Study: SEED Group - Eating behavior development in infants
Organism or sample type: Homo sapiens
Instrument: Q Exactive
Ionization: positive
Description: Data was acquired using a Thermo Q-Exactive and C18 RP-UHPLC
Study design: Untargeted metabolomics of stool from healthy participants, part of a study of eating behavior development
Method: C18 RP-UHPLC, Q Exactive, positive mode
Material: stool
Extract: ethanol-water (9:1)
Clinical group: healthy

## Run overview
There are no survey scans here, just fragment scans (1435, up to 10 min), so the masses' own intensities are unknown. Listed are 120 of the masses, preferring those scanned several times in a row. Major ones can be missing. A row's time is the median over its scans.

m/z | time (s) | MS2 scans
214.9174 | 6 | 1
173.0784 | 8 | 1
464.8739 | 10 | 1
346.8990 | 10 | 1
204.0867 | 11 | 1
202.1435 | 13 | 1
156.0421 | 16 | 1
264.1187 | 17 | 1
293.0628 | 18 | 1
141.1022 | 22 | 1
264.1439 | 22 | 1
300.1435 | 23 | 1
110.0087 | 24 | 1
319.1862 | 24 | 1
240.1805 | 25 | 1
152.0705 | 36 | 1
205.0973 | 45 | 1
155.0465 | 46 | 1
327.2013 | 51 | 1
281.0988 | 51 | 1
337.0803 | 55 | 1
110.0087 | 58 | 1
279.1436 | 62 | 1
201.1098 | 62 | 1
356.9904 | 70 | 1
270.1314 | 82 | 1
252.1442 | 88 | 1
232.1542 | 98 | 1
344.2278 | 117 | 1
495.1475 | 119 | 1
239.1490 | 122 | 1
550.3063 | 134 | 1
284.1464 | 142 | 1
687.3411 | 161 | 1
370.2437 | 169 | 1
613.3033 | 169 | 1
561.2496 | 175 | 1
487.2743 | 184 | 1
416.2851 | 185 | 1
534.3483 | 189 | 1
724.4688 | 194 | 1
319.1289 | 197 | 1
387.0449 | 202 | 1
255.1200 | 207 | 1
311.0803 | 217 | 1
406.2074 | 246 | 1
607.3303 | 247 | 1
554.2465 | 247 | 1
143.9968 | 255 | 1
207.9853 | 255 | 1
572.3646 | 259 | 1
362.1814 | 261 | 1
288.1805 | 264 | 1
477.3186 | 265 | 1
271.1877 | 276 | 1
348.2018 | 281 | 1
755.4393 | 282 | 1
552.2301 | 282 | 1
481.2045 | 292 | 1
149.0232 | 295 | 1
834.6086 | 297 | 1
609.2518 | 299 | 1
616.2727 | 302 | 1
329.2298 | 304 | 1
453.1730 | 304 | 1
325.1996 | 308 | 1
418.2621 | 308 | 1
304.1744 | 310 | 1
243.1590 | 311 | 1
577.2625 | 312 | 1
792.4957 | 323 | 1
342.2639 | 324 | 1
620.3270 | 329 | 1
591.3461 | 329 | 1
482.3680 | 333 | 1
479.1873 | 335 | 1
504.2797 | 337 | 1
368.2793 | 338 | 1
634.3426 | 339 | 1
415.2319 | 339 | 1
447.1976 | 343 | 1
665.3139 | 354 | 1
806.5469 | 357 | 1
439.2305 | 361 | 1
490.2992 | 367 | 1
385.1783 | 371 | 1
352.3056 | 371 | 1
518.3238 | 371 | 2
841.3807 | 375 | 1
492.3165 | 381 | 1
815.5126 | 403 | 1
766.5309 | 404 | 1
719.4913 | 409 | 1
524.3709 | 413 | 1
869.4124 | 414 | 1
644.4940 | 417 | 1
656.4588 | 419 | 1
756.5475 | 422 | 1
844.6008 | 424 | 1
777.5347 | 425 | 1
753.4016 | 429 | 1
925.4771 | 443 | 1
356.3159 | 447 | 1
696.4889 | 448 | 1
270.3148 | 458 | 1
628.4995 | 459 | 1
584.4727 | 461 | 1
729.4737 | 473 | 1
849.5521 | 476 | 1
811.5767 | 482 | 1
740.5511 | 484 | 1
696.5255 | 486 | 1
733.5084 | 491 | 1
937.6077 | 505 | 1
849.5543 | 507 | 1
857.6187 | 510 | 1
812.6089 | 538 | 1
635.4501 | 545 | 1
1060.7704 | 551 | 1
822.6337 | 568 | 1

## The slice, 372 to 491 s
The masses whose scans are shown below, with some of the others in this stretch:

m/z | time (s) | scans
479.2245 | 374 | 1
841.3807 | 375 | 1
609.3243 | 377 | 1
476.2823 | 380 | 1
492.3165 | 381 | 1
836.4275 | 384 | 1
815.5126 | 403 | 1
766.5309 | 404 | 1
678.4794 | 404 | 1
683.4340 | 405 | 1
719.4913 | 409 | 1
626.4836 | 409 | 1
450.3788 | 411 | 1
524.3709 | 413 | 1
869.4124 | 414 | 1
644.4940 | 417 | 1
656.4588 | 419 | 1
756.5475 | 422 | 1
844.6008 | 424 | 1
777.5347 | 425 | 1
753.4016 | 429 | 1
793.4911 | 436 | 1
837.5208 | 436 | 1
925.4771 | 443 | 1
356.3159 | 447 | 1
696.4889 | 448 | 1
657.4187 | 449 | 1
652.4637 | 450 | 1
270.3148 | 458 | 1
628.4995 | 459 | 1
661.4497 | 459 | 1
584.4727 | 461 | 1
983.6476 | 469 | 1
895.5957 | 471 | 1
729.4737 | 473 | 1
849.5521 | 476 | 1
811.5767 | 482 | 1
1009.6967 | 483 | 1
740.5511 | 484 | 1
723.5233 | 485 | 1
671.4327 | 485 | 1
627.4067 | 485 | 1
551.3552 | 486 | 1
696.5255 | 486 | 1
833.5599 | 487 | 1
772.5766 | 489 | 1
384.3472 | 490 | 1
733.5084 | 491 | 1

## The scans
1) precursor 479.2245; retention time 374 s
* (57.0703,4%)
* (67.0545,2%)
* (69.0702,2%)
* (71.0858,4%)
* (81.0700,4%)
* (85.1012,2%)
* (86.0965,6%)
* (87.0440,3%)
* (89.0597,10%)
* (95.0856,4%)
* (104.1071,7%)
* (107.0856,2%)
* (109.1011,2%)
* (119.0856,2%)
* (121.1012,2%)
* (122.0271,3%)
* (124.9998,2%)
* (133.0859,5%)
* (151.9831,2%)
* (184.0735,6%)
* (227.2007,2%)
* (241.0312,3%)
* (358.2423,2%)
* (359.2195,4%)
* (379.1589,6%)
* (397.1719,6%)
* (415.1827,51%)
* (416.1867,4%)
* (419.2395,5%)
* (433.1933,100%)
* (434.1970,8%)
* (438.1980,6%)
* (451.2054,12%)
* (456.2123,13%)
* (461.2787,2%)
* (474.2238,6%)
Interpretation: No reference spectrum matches. Formula candidates: C20H35N2O11+, score 0.09. Small ions: 104.1071 C5H14NO+, 89.0597 C4H9O2+, 86.0965 C5H12N+.

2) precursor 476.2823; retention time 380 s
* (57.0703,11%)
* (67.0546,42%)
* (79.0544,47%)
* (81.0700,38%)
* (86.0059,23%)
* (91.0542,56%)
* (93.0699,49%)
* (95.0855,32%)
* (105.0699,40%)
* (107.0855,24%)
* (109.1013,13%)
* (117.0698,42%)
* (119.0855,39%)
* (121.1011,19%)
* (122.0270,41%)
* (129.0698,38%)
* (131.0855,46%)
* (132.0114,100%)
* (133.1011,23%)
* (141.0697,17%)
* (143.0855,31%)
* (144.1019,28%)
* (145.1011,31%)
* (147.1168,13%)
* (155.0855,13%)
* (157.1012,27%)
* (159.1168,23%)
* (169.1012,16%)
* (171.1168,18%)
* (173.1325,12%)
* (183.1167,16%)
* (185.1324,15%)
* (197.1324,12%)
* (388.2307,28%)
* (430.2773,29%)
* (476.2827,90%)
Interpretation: Tentative composition C27H42NO4S+.
Peak formulas, by exact mass: m/z 57.0703 C4H9+; m/z 67.0546 C5H7+; m/z 79.0544 C6H7+; m/z 81.0700 C6H9+; m/z 86.0059 C3H4NS+; m/z 91.0542 C7H7+; m/z 93.0699 C7H9+; m/z 95.0855 C7H11+; m/z 105.0699 C8H9+; m/z 107.0855 C8H11+; m/z 109.1013 C8H13+; m/z 117.0698 C9H9+; m/z 119.0855 C9H11+; m/z 121.1011 C9H13+; m/z 122.0270 C3H8NO2S+; m/z 129.0698 C10H9+; m/z 131.0855 C10H11+; m/z 132.0114 C4H6NO2S+; m/z 141.0697 C11H9+; m/z 143.0855 C11H11+; m/z 144.1019 C7H14NO2+; m/z 145.1011 C11H13+; m/z 147.1168 C11H15+; m/z 155.0855 C12H11+; m/z 157.1012 C12H13+; m/z 159.1168 C12H15+; m/z 169.1012 C13H13+; m/z 171.1168 C13H15+; m/z 173.1325 C13H17+; m/z 183.1167 C14H15+; m/z 185.1324 C14H17+; m/z 197.1324 C15H17+; m/z 388.2307 C23H34NO2S+ (loss of C4H8O2); m/z 430.2773 C26H40NO2S+ (loss of CH2O2); m/z 476.2827 C27H42NO4S+ precursor

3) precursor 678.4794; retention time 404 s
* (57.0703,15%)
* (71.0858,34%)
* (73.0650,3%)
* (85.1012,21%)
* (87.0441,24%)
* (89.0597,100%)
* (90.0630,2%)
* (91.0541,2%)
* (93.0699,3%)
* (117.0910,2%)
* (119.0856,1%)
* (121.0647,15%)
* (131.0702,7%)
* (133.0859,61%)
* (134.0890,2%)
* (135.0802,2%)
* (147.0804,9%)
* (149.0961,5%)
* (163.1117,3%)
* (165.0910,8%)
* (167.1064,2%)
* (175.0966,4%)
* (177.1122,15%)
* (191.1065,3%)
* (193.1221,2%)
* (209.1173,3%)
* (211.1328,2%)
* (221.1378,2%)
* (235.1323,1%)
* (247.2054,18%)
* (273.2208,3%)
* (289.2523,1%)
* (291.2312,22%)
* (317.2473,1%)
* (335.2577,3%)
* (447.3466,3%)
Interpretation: [M+NH4]+ of C35H64O11; a weak lead is CCCCCCCCCc1ccc(OCCOCCOCCOCCOCCOCCOCCOCCOCCOCCO)cc1 or something close to it. Likely class: Phenol ethers.
Candidates for C35H64O11 [M+NH4]+, with the chance of each: CCCCCCCCCc1ccc(OCCOCCOCCOCCOCCOCCOCCOCCOCCOCCO)cc1, p=18%; CCCCCCC(C)(C)c1ccc(OCCOCCOCCOCCOCCOCCOCCOCCOCCOCCO)cc1, p=14%; CC(C)CC(C)CC(C)c1ccc(OCCOCCOCCOCCOCCOCCOCCOCCOCCOCCO)cc1, p=6%; none of these, p=62%
Peak formulas, by exact mass: m/z 57.0703 C4H9+; m/z 71.0858 C5H11+; m/z 85.1012 C6H13+; m/z 87.0441 C4H7O2+; m/z 89.0597 C4H9O2+; m/z 121.0647 C8H9O+; m/z 131.0702 C6H11O3+; m/z 147.0804 C10H11O+; m/z 149.0961 C10H13O+; m/z 165.0910 C10H13O2+; m/z 177.1122 C8H17O4+; m/z 247.2054 C17H27O+; m/z 291.2312 C19H31O2+

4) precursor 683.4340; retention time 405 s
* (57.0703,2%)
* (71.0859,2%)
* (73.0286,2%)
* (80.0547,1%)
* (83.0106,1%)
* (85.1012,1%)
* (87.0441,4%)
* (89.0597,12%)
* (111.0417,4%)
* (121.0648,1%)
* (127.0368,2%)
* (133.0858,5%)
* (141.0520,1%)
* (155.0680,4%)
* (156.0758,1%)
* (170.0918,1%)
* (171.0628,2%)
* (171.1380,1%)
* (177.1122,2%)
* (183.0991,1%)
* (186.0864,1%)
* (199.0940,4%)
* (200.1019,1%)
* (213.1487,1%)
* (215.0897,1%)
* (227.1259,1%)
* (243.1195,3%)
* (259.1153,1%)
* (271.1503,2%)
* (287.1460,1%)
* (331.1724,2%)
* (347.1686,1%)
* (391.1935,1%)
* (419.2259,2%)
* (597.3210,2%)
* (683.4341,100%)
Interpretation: Elutes with scan 3, and the two masses fit one molecule, C35H64O11, as [M+NH4]+ there and [M+Na]+ here. That would make the ion C35H64NaO11+.
Candidates for C35H64O11 [M+Na]+, with the chance of each: CCCCCCC(C)(C)c1ccc(OCCOCCOCCOCCOCCOCCOCCOCCOCCOCCO)cc1, p=13%; CCCCCCCCCc1ccc(OCCOCCOCCOCCOCCOCCOCCOCCOCCOCCO)cc1, p=8%; none of these, p=79%
Peak formulas, by exact mass: m/z 57.0703 C4H9+; m/z 71.0859 C5H11+; m/z 73.0286 C3H5O2+; m/z 83.0106 C2H4NaO2+; m/z 85.1012 C6H13+; m/z 87.0441 C4H7O2+; m/z 89.0597 C4H9O2+; m/z 111.0417 C4H8NaO2+; m/z 121.0648 C8H9O+; m/z 127.0368 C4H8NaO3+; m/z 141.0520 C5H10NaO3+; m/z 155.0680 C6H12NaO3+; m/z 171.0628 C6H12NaO4+; m/z 171.1380 C10H19O2+; m/z 177.1122 C8H17O4+; m/z 183.0991 C8H16NaO3+; m/z 199.0940 C8H16NaO4+; m/z 213.1487 C12H21O3+; m/z 215.0897 C8H16NaO5+; m/z 227.1259 C10H20NaO4+; m/z 243.1195 C10H20NaO5+; m/z 259.1153 C10H20NaO6+; m/z 287.1460 C12H24NaO6+; m/z 331.1724 C14H28NaO7+; m/z 391.1935 C16H32NaO9+; m/z 683.4341 C35H64NaO11+ precursor

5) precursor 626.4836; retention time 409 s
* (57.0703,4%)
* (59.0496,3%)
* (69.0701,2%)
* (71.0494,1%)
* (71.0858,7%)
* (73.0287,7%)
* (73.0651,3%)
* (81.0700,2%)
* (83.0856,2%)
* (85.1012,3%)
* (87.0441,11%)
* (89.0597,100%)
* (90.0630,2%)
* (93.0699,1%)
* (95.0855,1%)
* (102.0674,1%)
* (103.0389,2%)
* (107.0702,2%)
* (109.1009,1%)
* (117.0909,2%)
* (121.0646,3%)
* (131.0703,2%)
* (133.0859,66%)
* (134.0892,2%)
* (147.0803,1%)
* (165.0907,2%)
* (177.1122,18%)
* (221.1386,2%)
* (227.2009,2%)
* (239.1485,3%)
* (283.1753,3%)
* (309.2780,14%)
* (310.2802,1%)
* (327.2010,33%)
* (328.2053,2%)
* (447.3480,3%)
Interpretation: Tentative composition C32H68NO10+.
Peak formulas, by exact mass: m/z 57.0703 C4H9+; m/z 71.0858 C5H11+; m/z 73.0287 C3H5O2+; m/z 87.0441 C4H7O2+; m/z 89.0597 C4H9O2+; m/z 177.1122 C8H17O4+; m/z 309.2780 C20H37O2+; m/z 327.2010 C14H31O8+

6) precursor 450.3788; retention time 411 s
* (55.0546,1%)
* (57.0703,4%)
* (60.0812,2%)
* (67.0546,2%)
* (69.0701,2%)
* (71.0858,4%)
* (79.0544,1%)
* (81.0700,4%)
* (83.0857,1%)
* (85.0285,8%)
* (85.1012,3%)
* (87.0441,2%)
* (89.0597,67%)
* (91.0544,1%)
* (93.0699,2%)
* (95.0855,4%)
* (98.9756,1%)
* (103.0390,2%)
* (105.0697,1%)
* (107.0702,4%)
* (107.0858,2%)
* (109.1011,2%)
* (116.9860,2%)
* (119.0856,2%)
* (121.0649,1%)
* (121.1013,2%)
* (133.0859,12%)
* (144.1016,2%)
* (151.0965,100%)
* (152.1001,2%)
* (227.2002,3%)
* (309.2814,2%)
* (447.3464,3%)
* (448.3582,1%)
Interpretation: C24H52NO6+; most likely C24H48O6 as [M+NH4]+. No structure assigned.
Candidates for C24H48O6 [M+NH4]+, with the chance of each: CCCCCCC(O)CCCCCCCCCCC(=O)OCCOCCOCCO (in silico), p=14%; none of these, p=86%
Peak formulas, by exact mass: m/z 85.0285 C4H5O2+; m/z 95.0855 C7H11+; m/z 151.0965 C6H15O4+

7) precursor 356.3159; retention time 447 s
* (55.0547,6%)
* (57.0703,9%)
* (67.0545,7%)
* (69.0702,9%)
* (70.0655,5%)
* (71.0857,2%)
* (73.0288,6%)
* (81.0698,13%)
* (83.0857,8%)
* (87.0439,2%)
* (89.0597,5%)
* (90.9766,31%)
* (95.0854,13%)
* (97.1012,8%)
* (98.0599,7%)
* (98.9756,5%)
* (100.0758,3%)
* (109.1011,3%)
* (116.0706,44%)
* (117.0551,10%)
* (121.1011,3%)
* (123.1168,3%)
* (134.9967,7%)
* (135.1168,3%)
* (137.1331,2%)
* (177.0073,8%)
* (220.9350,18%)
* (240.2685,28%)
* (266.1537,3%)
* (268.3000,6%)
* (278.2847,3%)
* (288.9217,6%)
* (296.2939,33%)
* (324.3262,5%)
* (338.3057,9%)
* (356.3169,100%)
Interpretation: Tentative composition C21H42NO3+.
Peak formulas, by exact mass: m/z 55.0547 C4H7+; m/z 57.0703 C4H9+; m/z 67.0545 C5H7+; m/z 69.0702 C5H9+; m/z 70.0655 C4H8N+; m/z 71.0857 C5H11+; m/z 73.0288 C3H5O2+; m/z 81.0698 C6H9+; m/z 83.0857 C6H11+; m/z 87.0439 C4H7O2+; m/z 95.0854 C7H11+; m/z 97.1012 C7H13+; m/z 98.0599 C5H8NO+; m/z 100.0758 C5H10NO+; m/z 109.1011 C8H13+; m/z 116.0706 C5H10NO2+; m/z 117.0551 C5H9O3+; m/z 121.1011 C9H13+; m/z 123.1168 C9H15+; m/z 135.1168 C10H15+; m/z 137.1331 C10H17+; m/z 240.2685 C16H34N+; m/z 268.3000 C18H38N+ (loss of C3H4O3); m/z 278.2847 C19H36N+ (loss of C2H6O3); m/z 296.2939 C19H38NO+ (loss of C2H4O2); m/z 338.3057 C21H40NO2+ (loss of H2O); m/z 356.3169 C21H42NO3+ precursor

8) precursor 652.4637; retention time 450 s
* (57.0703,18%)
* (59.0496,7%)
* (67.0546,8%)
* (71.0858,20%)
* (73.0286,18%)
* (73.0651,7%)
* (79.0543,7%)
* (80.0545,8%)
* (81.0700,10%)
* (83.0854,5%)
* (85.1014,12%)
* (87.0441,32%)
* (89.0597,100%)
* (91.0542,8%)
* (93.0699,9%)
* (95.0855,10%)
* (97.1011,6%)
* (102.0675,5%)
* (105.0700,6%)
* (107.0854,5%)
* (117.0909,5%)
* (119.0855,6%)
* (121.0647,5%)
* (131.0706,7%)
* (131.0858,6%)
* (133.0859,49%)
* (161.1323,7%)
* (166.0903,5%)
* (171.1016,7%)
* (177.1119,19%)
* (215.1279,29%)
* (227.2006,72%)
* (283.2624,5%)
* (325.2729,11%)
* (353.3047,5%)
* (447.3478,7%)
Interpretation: C33H66NO11+; most likely C33H62O11 as [M+NH4]+. No structure assigned.
Candidates for C33H62O11 [M+NH4]+, with the chance of each: CCCCCCCCCCCC(=O)OCCOCCOCCOCCOCCOCCOC(=O)CCCCCCCC(=O)O (in silico), p=14%; none of these, p=86%
Peak formulas, by exact mass: m/z 57.0703 C4H9+; m/z 59.0496 C3H7O+; m/z 67.0546 C5H7+; m/z 71.0858 C5H11+; m/z 73.0286 C3H5O2+; m/z 73.0651 C4H9O+; m/z 79.0543 C6H7+; m/z 81.0700 C6H9+; m/z 83.0854 C6H11+; m/z 85.1014 C6H13+; m/z 87.0441 C4H7O2+; m/z 89.0597 C4H9O2+; m/z 91.0542 C7H7+; m/z 93.0699 C7H9+; m/z 95.0855 C7H11+; m/z 97.1011 C7H13+; m/z 105.0700 C8H9+; m/z 107.0854 C8H11+; m/z 117.0909 C6H13O2+; m/z 119.0855 C9H11+; m/z 121.0647 C8H9O+; m/z 131.0706 C6H11O3+; m/z 131.0858 C10H11+; m/z 161.1323 C12H17+; m/z 171.1016 C9H15O3+; m/z 177.1119 C8H17O4+; m/z 215.1279 C11H19O4+; m/z 227.2006 C14H27O2+; m/z 283.2624 C18H35O2+; m/z 325.2729 C20H37O3+; m/z 353.3047 C22H41O3+

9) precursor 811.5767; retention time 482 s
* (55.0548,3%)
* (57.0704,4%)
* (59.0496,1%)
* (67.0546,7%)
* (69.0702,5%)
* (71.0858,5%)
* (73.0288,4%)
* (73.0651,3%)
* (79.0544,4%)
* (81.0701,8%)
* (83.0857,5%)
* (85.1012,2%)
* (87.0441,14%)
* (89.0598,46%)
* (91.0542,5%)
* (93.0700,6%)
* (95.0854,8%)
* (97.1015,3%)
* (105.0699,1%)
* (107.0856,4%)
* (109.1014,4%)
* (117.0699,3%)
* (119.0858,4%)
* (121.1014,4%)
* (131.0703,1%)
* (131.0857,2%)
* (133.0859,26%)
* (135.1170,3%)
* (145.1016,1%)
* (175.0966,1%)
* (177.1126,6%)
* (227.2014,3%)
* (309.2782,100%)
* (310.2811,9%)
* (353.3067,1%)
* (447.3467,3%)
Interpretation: [M+H]+ of C42H82O14; a weak lead is CCCCCCCCC=CCCCCCCCC(=O)OCCOCCOCCOCCOCCOCCOCCOCCOCCOCCOCCOCCO or something close to it.
Peak formulas, by exact mass: m/z 67.0546 C5H7+; m/z 69.0702 C5H9+; m/z 71.0858 C5H11+; m/z 73.0288 C3H5O2+; m/z 79.0544 C6H7+; m/z 81.0701 C6H9+; m/z 83.0857 C6H11+; m/z 87.0441 C4H7O2+; m/z 89.0598 C4H9O2+; m/z 91.0542 C7H7+; m/z 93.0700 C7H9+; m/z 95.0854 C7H11+; m/z 107.0856 C8H11+; m/z 109.1014 C8H13+; m/z 119.0858 C9H11+; m/z 121.1014 C9H13+; m/z 177.1126 C8H17O4+; m/z 309.2782 C20H37O2+

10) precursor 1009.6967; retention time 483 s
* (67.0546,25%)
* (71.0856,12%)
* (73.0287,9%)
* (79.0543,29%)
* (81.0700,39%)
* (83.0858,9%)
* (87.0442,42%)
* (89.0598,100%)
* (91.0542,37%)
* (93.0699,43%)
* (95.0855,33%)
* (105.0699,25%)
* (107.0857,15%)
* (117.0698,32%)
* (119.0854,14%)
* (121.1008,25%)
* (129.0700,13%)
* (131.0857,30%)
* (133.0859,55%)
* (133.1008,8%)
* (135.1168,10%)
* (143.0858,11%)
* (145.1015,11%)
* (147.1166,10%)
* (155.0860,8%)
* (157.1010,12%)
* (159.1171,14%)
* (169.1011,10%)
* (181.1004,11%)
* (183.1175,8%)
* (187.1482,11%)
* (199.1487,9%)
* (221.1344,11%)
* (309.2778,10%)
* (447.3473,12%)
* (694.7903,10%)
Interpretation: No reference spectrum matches. Formula: undetermined. Small ions: 169.1011 C13H13+, 159.1171 C12H15+, 157.1010 C12H13+, 155.0860 C12H11+, 147.1166 C11H15+, 145.1015 C11H13+, 143.0858 C11H11+, 135.1168 C10H15+, 131.0857 C10H11+, 129.0700 C10H9+, 121.1008 C9H13+, 119.0854 C9H11+, 117.0698 C9H9+, 107.0857 C8H11+, 105.0699 C8H9+, 95.0855 C7H11+, 93.0699 C7H9+, 91.0542 C7H7+, 89.0598 C4H9O2+, 87.0442 C4H7O2+, 83.0858 C6H11+, 81.0700 C6H9+, 79.0543 C6H7+, 73.0287 C3H5O2+, 71.0856 C5H11+, 67.0546 C5H7+.

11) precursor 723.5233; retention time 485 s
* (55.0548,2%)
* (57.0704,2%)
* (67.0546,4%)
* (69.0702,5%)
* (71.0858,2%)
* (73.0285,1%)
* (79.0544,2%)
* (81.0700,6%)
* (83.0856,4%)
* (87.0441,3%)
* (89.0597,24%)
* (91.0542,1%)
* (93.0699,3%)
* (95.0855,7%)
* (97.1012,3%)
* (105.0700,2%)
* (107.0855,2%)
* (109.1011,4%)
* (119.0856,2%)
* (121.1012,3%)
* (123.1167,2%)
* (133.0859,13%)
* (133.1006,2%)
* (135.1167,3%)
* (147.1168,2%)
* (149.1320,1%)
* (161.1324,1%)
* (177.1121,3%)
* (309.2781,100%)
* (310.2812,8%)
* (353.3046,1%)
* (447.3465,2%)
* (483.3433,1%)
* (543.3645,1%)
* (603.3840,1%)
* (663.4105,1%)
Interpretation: The ion is C38H75O12+. Likely class: Fatty Acyls.
Peak formulas, by exact mass: m/z 69.0702 C5H9+; m/z 81.0700 C6H9+; m/z 89.0597 C4H9O2+; m/z 95.0855 C7H11+; m/z 309.2781 C20H37O2+

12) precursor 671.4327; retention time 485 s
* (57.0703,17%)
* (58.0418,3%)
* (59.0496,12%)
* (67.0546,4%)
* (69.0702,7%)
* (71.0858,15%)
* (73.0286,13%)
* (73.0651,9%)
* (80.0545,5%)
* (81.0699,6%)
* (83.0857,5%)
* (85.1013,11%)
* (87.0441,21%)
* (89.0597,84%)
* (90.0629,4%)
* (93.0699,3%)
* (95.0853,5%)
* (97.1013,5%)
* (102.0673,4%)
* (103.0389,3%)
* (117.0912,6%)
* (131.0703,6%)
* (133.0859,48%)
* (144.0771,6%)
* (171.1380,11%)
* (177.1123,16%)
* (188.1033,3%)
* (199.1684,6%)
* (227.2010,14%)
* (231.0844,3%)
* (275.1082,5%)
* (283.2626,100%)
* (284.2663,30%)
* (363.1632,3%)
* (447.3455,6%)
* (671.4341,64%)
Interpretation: Tentative composition C34H64NaO11+.
Candidates for C34H64O11 [M+Na]+, with the chance of each: CCCCCCCCC=CCCCCCCCC(=O)OCCOCCOCCOCCOCCOCCOCCOCC(=O)O (in silico), p=17%; none of these, p=83%
Peak formulas, by exact mass: m/z 57.0703 C4H9+; m/z 59.0496 C3H7O+; m/z 67.0546 C5H7+; m/z 69.0702 C5H9+; m/z 71.0858 C5H11+; m/z 73.0286 C3H5O2+; m/z 73.0651 C4H9O+; m/z 81.0699 C6H9+; m/z 83.0857 C6H11+; m/z 85.1013 C6H13+; m/z 87.0441 C4H7O2+; m/z 89.0597 C4H9O2+; m/z 95.0853 C7H11+; m/z 97.1013 C7H13+; m/z 117.0912 C6H13O2+; m/z 131.0703 C6H11O3+; m/z 171.1380 C10H19O2+; m/z 177.1123 C8H17O4+; m/z 199.1684 C12H23O2+; m/z 227.2010 C14H27O2+; m/z 283.2626 C18H35O2+; m/z 447.3455 C26H48NaO4+; m/z 671.4341 C34H64NaO11+ precursor

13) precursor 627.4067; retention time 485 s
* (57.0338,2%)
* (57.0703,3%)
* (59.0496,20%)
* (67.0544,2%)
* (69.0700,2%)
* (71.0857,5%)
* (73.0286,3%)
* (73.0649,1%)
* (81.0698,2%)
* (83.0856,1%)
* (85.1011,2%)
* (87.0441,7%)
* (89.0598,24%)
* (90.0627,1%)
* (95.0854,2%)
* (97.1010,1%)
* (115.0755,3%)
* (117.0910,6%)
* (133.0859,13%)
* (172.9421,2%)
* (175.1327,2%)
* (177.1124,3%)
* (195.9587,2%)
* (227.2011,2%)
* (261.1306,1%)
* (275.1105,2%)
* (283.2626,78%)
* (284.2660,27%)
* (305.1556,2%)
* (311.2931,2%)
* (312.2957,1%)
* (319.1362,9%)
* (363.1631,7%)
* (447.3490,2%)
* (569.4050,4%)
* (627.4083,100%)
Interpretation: Tentative composition C32H60NaO10+.
Candidates for C32H60O10 [M+Na]+, with the chance of each: Tween 80, CCCCCCCCC=CCCCCCCCC(=O)OCCOCC(OCCO)C1OCC(OCCO)C1OCCO, p=14%; CCCCCCCCC=CCCCCCCCC(=O)OCCOCCOCCOCCOCCOCCOCC(=O)O (in silico), p=3%; none of these, p=83%
Peak formulas, by exact mass: m/z 57.0703 C4H9+; m/z 59.0496 C3H7O+; m/z 71.0857 C5H11+; m/z 87.0441 C4H7O2+; m/z 89.0598 C4H9O2+; m/z 115.0755 C6H11O2+; m/z 117.0910 C6H13O2+; m/z 177.1124 C8H17O4+; m/z 283.2626 C18H35O2+; m/z 319.1362 C12H24NaO8+; m/z 363.1631 C14H28NaO9+; m/z 627.4083 C32H60NaO10+ precursor

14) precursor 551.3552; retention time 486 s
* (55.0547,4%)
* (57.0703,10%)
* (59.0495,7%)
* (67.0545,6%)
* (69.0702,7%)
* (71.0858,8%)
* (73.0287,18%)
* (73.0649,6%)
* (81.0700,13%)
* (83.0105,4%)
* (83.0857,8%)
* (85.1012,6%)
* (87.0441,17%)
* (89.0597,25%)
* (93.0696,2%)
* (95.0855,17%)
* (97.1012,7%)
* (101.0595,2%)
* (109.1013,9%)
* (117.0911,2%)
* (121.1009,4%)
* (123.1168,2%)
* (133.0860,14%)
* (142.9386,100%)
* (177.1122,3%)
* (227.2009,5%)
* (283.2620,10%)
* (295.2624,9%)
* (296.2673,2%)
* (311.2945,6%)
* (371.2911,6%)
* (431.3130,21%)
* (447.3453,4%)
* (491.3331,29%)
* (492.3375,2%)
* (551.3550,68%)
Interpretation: C29H52NaO8+; most likely C29H52O8 as [M+Na]+. No structure assigned.
Peak formulas, by exact mass: m/z 57.0703 C4H9+; m/z 59.0495 C3H7O+; m/z 67.0545 C5H7+; m/z 69.0702 C5H9+; m/z 71.0858 C5H11+; m/z 73.0287 C3H5O2+; m/z 73.0649 C4H9O+; m/z 81.0700 C6H9+; m/z 83.0857 C6H11+; m/z 85.1012 C6H13+; m/z 87.0441 C4H7O2+; m/z 95.0855 C7H11+; m/z 97.1012 C7H13+; m/z 109.1013 C8H13+; m/z 121.1009 C9H13+; m/z 227.2009 C14H27O2+; m/z 283.2620 C18H35O2+; m/z 295.2624 C19H35O2+; m/z 311.2945 C20H39O2+; m/z 371.2911 C23H40NaO2+; m/z 431.3130 C25H44NaO4+; m/z 491.3331 C27H48NaO6+ (loss of C2H4O2); m/z 551.3550 C29H52NaO8+ precursor

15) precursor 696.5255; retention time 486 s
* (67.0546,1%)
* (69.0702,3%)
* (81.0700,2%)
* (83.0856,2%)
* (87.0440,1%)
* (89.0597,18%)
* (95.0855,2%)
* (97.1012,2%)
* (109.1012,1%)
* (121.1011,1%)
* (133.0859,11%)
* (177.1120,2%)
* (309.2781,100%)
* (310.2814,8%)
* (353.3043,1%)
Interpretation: [M+NH4]+ of C36H70O11; a weak lead is CCCCCCCCC=CCCCCCCCC(=O)OCCOCCOCCOCCOCCOCCOCCOCCOCCO or something close to it. Likely class: Fatty Acyls.
Peak formulas, by exact mass: m/z 89.0597 C4H9O2+; m/z 309.2781 C20H37O2+

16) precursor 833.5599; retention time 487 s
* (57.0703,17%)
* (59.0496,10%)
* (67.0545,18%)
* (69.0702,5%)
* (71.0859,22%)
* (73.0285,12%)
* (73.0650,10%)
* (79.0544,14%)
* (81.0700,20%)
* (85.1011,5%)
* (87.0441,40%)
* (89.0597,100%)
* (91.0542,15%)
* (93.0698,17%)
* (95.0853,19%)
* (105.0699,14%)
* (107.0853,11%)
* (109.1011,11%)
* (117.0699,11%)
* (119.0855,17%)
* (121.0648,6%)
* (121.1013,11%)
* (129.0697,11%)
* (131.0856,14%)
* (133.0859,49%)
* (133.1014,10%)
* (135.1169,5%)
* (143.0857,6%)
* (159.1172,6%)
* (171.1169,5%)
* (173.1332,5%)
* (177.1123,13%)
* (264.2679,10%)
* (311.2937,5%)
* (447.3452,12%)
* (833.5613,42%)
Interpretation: Appears at about the same time as scan 9, and the two masses fit one molecule, C42H82O14, as [M+H]+ there and [M+Na]+ here. That would make the ion C42H82NaO14+.
Peak formulas, by exact mass: m/z 57.0703 C4H9+; m/z 59.0496 C3H7O+; m/z 67.0545 C5H7+; m/z 69.0702 C5H9+; m/z 71.0859 C5H11+; m/z 73.0285 C3H5O2+; m/z 73.0650 C4H9O+; m/z 79.0544 C6H7+; m/z 81.0700 C6H9+; m/z 85.1011 C6H13+; m/z 87.0441 C4H7O2+; m/z 89.0597 C4H9O2+; m/z 91.0542 C7H7+; m/z 93.0698 C7H9+; m/z 95.0853 C7H11+; m/z 105.0699 C8H9+; m/z 107.0853 C8H11+; m/z 109.1011 C8H13+; m/z 117.0699 C9H9+; m/z 119.0855 C9H11+; m/z 121.0648 C8H9O+; m/z 121.1013 C9H13+; m/z 129.0697 C10H9+; m/z 131.0856 C10H11+; m/z 135.1169 C10H15+; m/z 143.0857 C11H11+; m/z 159.1172 C12H15+; m/z 171.1169 C13H15+; m/z 173.1332 C13H17+; m/z 177.1123 C8H17O4+; m/z 311.2937 C20H39O2+; m/z 833.5613 C42H82NaO14+ precursor

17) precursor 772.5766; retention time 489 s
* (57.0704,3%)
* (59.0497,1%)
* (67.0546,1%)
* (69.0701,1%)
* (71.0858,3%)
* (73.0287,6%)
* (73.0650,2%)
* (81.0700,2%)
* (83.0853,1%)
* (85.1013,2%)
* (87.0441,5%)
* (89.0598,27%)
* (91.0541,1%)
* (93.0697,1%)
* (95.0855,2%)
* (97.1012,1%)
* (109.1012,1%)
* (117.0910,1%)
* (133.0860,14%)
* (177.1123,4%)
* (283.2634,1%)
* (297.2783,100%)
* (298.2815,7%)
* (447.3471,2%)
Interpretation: C39H82NO13+; most likely C39H78O13 as [M+NH4]+. No structure assigned.
Candidates for C39H78O13 [M+NH4]+, with the chance of each: CCCCCCCCCCCCCCCCC(=O)OCCOCCOCCOCCOCCOCCOCCOCCOCCOCCOCCO (in silico), p=19%; none of these, p=81%
Peak formulas, by exact mass: m/z 73.0287 C3H5O2+; m/z 87.0441 C4H7O2+; m/z 89.0598 C4H9O2+; m/z 297.2783 C19H37O2+

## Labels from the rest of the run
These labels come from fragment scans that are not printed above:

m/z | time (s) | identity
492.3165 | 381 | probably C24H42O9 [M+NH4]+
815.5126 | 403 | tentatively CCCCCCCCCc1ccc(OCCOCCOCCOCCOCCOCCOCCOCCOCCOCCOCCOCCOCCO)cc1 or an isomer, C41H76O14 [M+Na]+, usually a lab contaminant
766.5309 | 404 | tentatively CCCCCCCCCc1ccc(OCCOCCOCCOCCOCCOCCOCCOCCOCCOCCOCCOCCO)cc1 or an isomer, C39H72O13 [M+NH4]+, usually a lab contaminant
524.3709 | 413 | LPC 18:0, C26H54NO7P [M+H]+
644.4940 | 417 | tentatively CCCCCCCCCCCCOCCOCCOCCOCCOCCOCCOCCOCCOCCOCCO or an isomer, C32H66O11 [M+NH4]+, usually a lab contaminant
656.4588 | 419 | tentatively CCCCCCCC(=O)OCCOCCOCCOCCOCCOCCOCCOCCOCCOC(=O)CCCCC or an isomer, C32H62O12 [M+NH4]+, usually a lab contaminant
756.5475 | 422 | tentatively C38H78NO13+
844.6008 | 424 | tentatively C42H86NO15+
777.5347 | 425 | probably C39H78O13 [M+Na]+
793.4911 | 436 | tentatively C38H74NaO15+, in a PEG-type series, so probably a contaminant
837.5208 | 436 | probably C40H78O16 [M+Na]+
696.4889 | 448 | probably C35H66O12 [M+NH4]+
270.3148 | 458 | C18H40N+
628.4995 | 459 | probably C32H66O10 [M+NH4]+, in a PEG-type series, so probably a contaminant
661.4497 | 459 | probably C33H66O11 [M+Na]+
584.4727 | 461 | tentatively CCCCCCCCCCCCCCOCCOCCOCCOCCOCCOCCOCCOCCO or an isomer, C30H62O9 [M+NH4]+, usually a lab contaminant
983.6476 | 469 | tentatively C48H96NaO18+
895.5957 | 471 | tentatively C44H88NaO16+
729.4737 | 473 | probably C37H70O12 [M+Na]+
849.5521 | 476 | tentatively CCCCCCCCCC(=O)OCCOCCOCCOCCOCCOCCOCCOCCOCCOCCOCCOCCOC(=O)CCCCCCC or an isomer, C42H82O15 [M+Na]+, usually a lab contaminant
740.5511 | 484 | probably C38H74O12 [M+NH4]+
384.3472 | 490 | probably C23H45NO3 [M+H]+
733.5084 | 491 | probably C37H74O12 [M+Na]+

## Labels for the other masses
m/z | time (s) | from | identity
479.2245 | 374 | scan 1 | unknown
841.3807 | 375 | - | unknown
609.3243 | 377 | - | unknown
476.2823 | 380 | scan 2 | tentatively C27H42NO4S+
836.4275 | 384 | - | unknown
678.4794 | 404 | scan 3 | tentatively CCCCCCCCCc1ccc(OCCOCCOCCOCCOCCOCCOCCOCCOCCOCCO)cc1 or an isomer, C35H64O11 [M+NH4]+, usually a lab contaminant
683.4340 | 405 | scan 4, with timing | probably [M+Na]+ of the molecule that gives 678.4794 (C35H64O11), usually a lab contaminant
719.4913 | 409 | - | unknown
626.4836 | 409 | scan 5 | tentatively C32H68NO10+
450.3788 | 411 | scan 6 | probably C24H48O6 [M+NH4]+
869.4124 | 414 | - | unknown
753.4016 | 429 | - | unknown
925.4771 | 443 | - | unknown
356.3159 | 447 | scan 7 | tentatively C21H42NO3+
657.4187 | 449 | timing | probably [M+Na]+ of the molecule that gives 652.4637 (C33H62O11)
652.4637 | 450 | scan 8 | probably C33H62O11 [M+NH4]+
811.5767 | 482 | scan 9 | tentatively CCCCCCCCC=CCCCCCCCC(=O)OCCOCCOCCOCCOCCOCCOCCOCCOCCOCCOCCOCCO or an isomer, C42H82O14 [M+H]+, usually a lab contaminant
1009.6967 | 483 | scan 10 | unknown
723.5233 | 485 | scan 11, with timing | probably [M+H]+ of the molecule that gives 740.5511 (C38H74O12)
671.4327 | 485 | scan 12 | tentatively C34H64NaO11+
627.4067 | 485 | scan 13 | tentatively C32H60NaO10+
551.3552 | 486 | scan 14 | probably C29H52O8 [M+Na]+
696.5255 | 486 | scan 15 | tentatively CCCCCCCCC=CCCCCCCCC(=O)OCCOCCOCCOCCOCCOCCOCCOCCOCCO or an isomer, C36H70O11 [M+NH4]+, usually a lab contaminant
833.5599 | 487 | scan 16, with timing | probably [M+Na]+ of the molecule that gives 811.5767 (C42H82O14), usually a lab contaminant
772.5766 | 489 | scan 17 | probably C39H78O13 [M+NH4]+

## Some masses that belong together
- At 404 s, 2 masses probably come from one molecule, tentatively CCCCCCCCCc1ccc(OCCOCCOCCOCCOCCOCCOCCOCCOCCOCCO)cc1 or an isomer (C35H64O11), usually a lab contaminant: 678.4794 [M+NH4]+ and 683.4340 [M+Na]+.
- At 450 s, 2 masses probably come from one molecule, C33H62O11: 652.4637 [M+NH4]+ and 657.4187 [M+Na]+.
- At 482 s, 2 masses probably come from one molecule, tentatively CCCCCCCCC=CCCCCCCCC(=O)OCCOCCOCCOCCOCCOCCOCCOCCOCCOCCOCCOCCO or an isomer (C42H82O14), usually a lab contaminant: 811.5767 [M+H]+ and 833.5599 [M+Na]+.
- At 484 s, 2 masses probably come from one molecule, C38H74O12: 740.5511 [M+NH4]+ and 723.5233 [M+H]+.